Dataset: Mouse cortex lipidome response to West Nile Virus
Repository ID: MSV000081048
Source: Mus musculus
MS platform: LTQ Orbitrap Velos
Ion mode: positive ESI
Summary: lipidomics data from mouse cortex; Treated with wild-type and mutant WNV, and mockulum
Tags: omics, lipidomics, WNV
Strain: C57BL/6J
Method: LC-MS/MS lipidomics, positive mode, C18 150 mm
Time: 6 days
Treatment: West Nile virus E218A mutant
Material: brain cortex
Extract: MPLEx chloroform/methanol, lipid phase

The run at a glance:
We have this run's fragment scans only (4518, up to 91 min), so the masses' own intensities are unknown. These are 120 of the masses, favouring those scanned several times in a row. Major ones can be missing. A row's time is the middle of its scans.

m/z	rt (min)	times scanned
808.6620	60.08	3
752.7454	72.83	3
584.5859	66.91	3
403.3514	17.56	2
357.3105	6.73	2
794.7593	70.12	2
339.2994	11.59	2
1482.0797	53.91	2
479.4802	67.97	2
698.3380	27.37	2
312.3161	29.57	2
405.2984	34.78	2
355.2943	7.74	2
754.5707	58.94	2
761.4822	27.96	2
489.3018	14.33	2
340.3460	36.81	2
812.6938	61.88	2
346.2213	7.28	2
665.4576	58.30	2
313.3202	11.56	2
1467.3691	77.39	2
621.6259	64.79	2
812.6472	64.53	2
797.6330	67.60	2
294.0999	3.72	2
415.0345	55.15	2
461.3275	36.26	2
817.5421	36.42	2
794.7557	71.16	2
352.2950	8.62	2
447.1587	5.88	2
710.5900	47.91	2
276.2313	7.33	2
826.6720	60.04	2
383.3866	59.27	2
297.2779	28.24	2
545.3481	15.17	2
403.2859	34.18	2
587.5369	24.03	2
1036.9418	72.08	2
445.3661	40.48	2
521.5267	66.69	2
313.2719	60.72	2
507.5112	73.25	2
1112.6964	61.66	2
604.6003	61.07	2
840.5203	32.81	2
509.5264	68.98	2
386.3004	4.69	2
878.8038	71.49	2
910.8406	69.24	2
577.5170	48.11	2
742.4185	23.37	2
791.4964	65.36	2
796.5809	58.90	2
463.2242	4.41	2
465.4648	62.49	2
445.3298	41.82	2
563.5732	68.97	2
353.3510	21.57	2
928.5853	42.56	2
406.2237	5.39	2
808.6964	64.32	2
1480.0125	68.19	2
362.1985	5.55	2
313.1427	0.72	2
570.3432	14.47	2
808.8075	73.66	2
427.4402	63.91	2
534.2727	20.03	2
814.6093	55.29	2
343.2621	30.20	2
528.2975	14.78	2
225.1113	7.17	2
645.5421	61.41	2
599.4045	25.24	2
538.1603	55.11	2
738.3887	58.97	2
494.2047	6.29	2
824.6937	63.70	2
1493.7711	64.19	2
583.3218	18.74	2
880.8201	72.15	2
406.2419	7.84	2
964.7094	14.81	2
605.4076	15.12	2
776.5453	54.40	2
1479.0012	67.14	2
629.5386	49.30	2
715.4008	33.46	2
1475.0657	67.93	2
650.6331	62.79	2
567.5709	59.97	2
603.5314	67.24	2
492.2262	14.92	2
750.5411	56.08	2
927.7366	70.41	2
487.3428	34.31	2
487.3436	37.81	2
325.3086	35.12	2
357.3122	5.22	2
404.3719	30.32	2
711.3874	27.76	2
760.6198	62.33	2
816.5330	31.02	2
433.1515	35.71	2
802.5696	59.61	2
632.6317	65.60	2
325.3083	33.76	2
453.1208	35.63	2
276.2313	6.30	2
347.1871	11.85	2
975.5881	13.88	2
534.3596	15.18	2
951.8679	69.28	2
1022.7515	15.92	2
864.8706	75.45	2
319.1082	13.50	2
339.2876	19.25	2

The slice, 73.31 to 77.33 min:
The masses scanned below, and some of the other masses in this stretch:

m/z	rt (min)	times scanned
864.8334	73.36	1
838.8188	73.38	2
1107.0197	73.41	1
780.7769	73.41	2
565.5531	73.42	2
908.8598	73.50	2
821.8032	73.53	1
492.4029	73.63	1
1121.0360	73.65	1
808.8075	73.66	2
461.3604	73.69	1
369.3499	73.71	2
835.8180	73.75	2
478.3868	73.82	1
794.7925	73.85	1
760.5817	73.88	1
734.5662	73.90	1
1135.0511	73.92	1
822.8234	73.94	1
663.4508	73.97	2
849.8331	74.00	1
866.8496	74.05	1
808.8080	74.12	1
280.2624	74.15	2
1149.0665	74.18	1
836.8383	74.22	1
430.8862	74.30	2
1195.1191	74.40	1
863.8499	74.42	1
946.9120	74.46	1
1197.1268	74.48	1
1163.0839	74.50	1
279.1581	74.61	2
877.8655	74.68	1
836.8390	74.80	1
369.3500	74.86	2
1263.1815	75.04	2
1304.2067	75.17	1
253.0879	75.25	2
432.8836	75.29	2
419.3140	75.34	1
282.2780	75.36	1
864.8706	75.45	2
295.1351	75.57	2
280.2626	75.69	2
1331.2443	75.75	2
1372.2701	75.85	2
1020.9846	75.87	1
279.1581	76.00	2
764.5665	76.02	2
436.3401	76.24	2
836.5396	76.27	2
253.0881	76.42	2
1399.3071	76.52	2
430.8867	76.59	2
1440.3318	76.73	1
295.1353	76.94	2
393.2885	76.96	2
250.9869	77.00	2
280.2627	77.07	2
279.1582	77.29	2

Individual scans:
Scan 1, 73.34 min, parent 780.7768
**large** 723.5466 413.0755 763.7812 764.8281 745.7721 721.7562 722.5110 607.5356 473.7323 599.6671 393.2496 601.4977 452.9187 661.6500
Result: Tentative composition C50H102NO4+. This scan alone may not settle the call.

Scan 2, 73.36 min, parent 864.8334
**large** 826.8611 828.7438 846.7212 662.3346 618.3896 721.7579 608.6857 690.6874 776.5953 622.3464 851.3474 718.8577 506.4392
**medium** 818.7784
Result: Tentative composition C55H110NO5+. This scan alone may not settle the call.

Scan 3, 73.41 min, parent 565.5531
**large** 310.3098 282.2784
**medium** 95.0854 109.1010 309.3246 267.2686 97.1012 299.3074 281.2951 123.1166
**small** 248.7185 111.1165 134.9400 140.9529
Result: Tentative composition C37H73O3+. This scan alone may not settle the call. Much of the strong signal is not assigned to this ion.

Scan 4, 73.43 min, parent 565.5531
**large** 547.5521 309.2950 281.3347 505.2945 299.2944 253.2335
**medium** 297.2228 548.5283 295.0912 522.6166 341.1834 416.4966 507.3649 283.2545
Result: Tentative composition C37H73O3+. This scan alone may not settle the call.

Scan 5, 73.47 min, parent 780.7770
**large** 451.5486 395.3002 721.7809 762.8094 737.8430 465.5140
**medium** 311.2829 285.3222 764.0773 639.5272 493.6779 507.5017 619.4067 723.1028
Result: Tentative composition C50H102NO4+. This scan alone may not settle the call.

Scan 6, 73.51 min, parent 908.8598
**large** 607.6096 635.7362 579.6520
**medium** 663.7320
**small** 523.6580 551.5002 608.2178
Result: Tentative composition C57H114NO6+.

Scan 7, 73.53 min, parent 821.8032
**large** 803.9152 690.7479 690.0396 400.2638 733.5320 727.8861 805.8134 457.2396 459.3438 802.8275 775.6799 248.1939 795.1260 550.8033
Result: Tentative composition C52H105N2O4+. This ion alone may not settle the call.

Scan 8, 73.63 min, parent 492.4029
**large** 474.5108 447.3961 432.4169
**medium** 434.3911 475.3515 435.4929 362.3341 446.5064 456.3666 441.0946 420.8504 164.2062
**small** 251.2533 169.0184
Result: Tentative composition C30H54NO4+. This scan alone may not settle the call. Much of the strong signal is not assigned to this ion.

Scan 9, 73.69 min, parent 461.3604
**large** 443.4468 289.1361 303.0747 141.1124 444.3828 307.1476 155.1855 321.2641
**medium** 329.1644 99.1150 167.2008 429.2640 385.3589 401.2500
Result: Composition C29H49O4+; not identified further. This scan alone may not settle the call. Much of the strong signal is not assigned to this ion.

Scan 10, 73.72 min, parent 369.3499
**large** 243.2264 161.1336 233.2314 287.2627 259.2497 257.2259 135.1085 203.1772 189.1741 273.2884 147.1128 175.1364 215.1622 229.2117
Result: Composition C27H45+; not identified further. This scan alone may not settle the call. Much of the strong signal is not assigned to this ion.

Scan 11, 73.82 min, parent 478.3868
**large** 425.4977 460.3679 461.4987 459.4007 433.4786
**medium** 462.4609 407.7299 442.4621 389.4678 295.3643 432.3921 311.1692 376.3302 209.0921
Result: Tentative composition C29H52NO4+. This scan alone may not settle the call.

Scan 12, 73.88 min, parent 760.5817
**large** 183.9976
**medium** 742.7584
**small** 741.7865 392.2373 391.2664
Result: Composition C42H83NO8P+; not identified further. This scan alone may not settle the call. Much of the strong signal is not assigned to this ion.

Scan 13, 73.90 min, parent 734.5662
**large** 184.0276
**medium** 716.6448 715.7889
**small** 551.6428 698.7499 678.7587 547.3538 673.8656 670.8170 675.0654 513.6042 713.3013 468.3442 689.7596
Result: Composition C40H81NO8P+; not identified further. (p = 0.99). Likely class: Glycerophospholipids.
Annotated peaks:
  184.0276 = C8H9O3P+•

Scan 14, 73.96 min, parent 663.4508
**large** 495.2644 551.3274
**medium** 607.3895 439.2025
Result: Likely Tris(2,4-di-tert-butylphenyl)phosphate, CC(C)(C)c1ccc(OP(=O)(Oc2ccc(C(C)(C)C)cc2C(C)(C)C)Oc2ccc(C(C)(C)C)cc2C(C)(C)C)c(C(C)(C)C)c1 (C42H63O4P, [M+H]+). (p = 0.80). Likely class: Organic phosphoric acids and derivatives.
Ranked candidates for C42H63O4P [M+H]+:
  Tris(2,4-di-tert-butylphenyl)phosphate, CC(C)(C)c1ccc(OP(=O)(Oc2ccc(C(C)(C)C)cc2C(C)(C)C)Oc2ccc(C(C)(C)C)cc2C(C)(C)C)c(C(C)(C)C)c1: 0.80
  tris(3,5-ditert-butylphenyl) phosphate, CC(C)(C)c1cc(OP(=O)(Oc2cc(C(C)(C)C)cc(C(C)(C)C)c2)Oc2cc(C(C)(C)C)cc(C(C)(C)C)c2)cc(C(C)(C)C)c1: 0.04
  not listed: 0.16
Annotated peaks:
  439.2025 = C26H32O4P+
  495.2644 = C30H40O4P+ loss of C12H24
  551.3274 = C34H48O4P+ loss of C8H16
  607.3895 = C38H56O4P+ loss of C4H8

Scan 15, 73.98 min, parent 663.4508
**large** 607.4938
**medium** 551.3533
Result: Composition C42H64O4P+; not identified further. This scan alone may not settle the call. Much of the strong signal is not assigned to this ion.

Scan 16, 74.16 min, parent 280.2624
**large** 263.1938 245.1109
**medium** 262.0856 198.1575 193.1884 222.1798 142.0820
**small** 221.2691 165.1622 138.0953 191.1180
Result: Composition C18H34NO+; not identified further. This scan alone may not settle the call. Much of the strong signal is not assigned to this ion.

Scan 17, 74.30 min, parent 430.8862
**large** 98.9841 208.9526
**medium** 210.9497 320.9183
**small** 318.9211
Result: Likely inorganic or metal-containing ion. (p = 0.80)

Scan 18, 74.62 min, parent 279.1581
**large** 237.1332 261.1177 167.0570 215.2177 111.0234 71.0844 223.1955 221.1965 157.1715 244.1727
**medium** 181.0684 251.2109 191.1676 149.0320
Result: Composition C16H23O4+; not identified further. This scan alone may not settle the call.

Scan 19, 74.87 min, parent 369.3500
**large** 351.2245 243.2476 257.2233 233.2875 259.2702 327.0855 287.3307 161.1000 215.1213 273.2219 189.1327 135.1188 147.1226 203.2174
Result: Composition C27H45+; not identified further. This scan alone may not settle the call. Much of the strong signal is not assigned to this ion.

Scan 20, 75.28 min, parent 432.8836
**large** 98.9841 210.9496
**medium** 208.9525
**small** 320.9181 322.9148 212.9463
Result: Likely inorganic or metal-containing ion. (p = 0.80)

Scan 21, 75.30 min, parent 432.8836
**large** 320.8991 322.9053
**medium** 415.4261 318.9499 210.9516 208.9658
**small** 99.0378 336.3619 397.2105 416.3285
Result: Likely inorganic or metal-containing ion. This scan alone may not settle the call. (p = 0.78)

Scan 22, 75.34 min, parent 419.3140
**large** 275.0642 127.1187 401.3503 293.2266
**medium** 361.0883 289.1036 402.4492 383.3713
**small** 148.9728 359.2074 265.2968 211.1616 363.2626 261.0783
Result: Composition C26H43O4+; not identified further. This scan alone may not settle the call. Much of the strong signal is not assigned to this ion.

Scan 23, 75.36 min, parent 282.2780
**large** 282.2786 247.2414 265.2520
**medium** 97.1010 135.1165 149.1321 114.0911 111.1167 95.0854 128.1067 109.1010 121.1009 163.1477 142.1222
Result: A weak lead: FA 18:1 amide, C18H35NO, [M+H]+. (p = 0.53).
Annotated peaks:
  95.0854 = C7H11+ loss of C11H25NO
  97.1010 = C7H13+ loss of C11H23NO
  109.1010 = C8H13+ loss of C10H23NO
  111.1167 = C8H15+ loss of C10H21NO
  114.0911 = C6H12NO+ loss of C12H24
  121.1009 = C9H13+
  128.1067 = C7H14NO+ loss of C11H22
  135.1165 = C10H15+
  142.1222 = C8H16NO+ loss of C10H20
  149.1321 = C11H17+
  247.2414 = C18H31+ loss of H2O + NH3
  265.2520 = C18H33O+ loss of NH3
  282.2786 = C18H36NO+ precursor

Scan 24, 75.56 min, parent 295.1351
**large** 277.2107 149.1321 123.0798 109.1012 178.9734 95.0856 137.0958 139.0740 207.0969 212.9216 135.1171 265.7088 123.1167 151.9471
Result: By mass alone: 149.1321 C11H17+, 137.0958 C9H13O+, 135.1171 C10H15+, 123.1167 C9H15+, 109.1012 C8H13+, 95.0856 C7H11+.

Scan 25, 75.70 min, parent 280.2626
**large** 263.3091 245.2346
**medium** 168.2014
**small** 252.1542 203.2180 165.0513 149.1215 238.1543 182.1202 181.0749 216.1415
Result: Composition C18H34NO+; not identified further. This scan alone may not settle the call. Much of the strong signal is not assigned to this ion.

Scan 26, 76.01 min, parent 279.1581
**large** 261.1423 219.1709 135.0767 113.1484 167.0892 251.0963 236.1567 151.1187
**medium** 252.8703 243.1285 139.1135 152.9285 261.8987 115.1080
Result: Composition C16H23O4+; not identified further. This scan alone may not settle the call.

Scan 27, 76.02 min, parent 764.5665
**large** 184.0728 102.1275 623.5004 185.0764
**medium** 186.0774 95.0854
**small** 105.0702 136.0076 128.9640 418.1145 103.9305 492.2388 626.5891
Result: By mass alone: 102.1275 C6H16N+, 95.0854 C7H11+.

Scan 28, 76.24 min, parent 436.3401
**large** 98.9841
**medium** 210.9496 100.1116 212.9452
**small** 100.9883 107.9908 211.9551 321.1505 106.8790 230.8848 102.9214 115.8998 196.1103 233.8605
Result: Tentative composition C26H46NO4+. This scan alone may not settle the call. Much of the strong signal is not assigned to this ion.

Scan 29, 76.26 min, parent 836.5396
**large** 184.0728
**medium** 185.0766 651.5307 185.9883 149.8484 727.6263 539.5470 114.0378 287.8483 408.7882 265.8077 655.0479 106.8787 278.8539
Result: C46H79NO10P+; most likely C46H78NO10P as [M+H]+. No structure assigned. (p = 0.74).
Annotated peaks:
  184.0728 = C5H15NO4P+

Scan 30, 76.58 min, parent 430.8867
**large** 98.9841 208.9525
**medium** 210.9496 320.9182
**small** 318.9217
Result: Likely inorganic or metal-containing ion. (p = 0.80)

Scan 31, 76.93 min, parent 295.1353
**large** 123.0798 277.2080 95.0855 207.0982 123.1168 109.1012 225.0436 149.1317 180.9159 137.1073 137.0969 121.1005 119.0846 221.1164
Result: By mass alone: 149.1317 C11H17+, 123.1168 C9H15+, 121.1005 C9H13+, 119.0846 C9H11+, 109.1012 C8H13+, 95.0855 C7H11+.

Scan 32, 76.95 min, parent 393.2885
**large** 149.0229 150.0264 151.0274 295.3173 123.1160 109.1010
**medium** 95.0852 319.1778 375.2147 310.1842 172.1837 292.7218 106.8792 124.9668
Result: By mass alone: 123.1160 C9H15+, 109.1010 C8H13+, 95.0852 C7H11+.

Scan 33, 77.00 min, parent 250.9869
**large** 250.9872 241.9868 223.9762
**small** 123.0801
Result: Likely inorganic or metal-containing ion. (p = 0.80)

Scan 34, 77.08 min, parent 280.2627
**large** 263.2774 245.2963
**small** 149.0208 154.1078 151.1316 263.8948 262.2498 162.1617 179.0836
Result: Composition C18H34NO+; not identified further. This scan alone may not settle the call. Much of the strong signal is not assigned to this ion.

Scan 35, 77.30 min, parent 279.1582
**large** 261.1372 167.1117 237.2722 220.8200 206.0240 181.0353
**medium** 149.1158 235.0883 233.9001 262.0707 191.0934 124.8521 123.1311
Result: Composition C16H23O4+; not identified further. This scan alone may not settle the call. Much of the strong signal is not assigned to this ion.

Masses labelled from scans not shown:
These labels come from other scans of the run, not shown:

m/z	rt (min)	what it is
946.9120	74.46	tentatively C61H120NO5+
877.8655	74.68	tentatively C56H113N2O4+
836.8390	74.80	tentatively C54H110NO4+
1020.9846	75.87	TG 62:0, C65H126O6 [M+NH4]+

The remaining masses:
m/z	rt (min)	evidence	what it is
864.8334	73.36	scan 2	tentatively C55H110NO5+
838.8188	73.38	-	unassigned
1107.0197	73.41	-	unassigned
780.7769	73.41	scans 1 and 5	tentatively C50H102NO4+
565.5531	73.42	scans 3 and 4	tentatively C37H73O3+ (the spectrum may be mixed)
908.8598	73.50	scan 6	tentatively C57H114NO6+
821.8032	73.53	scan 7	tentatively C52H105N2O4+
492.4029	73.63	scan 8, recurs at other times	tentatively C30H54NO4+ (the spectrum may be mixed) (perhaps background, or a peak's tail)
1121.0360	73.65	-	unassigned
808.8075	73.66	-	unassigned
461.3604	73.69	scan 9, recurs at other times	probably C29H49O4+ (the spectrum may be mixed) (perhaps background, or a peak's tail)
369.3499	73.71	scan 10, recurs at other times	probably C27H45+ (the spectrum may be mixed) (perhaps background, or a peak's tail)
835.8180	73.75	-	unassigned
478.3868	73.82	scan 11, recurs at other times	tentatively C29H52NO4+ (perhaps background, or a peak's tail)
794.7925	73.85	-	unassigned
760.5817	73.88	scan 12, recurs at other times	probably C42H83NO8P+ (the spectrum may be mixed) (perhaps background, or a peak's tail)
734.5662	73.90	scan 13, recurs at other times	C40H81NO8P+ (perhaps background, or a peak's tail)
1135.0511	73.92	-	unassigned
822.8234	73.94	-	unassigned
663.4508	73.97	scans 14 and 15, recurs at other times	likely Tris(2,4-di-tert-butylphenyl)phosphate, C42H63O4P [M+H]+, usually a lab contaminant (perhaps background, or a peak's tail)
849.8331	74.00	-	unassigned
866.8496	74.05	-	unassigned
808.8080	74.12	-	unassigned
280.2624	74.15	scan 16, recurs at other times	probably C18H34NO+ (the spectrum may be mixed) (perhaps background, or a peak's tail)
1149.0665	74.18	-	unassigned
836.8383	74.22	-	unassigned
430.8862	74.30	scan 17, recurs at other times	probably an inorganic or metal-containing ion (perhaps background, or a peak's tail)
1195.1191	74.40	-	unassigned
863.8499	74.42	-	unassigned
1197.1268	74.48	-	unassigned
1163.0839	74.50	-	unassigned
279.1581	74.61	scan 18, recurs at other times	probably C16H23O4+ (perhaps background, or a peak's tail)
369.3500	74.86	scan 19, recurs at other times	probably C27H45+ (the spectrum may be mixed) (perhaps background, or a peak's tail)
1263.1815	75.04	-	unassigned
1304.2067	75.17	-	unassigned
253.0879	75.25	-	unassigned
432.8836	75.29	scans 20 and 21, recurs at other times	probably an inorganic or metal-containing ion (perhaps background, or a peak's tail)
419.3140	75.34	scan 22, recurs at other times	probably C26H43O4+ (the spectrum may be mixed) (perhaps background, or a peak's tail)
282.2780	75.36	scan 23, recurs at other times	tentatively FA 18:1 amide, C18H35NO [M+H]+, usually a lab contaminant (perhaps background, or a peak's tail)
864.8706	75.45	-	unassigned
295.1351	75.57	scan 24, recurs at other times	unassigned (perhaps background, or a peak's tail)
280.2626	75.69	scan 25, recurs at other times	probably C18H34NO+ (the spectrum may be mixed) (perhaps background, or a peak's tail)
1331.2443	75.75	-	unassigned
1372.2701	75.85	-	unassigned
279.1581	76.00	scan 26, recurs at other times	probably C16H23O4+ (perhaps background, or a peak's tail)
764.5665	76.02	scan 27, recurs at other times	unassigned (perhaps background, or a peak's tail)
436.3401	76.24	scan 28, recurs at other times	tentatively C26H46NO4+ (the spectrum may be mixed) (perhaps background, or a peak's tail)
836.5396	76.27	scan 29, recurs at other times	probably C46H78NO10P [M+H]+ (perhaps background, or a peak's tail)
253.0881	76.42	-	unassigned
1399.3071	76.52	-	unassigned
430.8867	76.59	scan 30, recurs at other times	probably an inorganic or metal-containing ion (perhaps background, or a peak's tail)
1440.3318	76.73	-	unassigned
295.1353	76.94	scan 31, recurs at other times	unassigned (perhaps background, or a peak's tail)
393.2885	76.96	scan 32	unassigned
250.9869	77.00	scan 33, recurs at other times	probably an inorganic or metal-containing ion (perhaps background, or a peak's tail)
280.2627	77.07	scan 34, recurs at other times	probably C18H34NO+ (the spectrum may be mixed) (perhaps background, or a peak's tail)
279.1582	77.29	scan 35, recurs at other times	probably C16H23O4+ (the spectrum may be mixed) (perhaps background, or a peak's tail)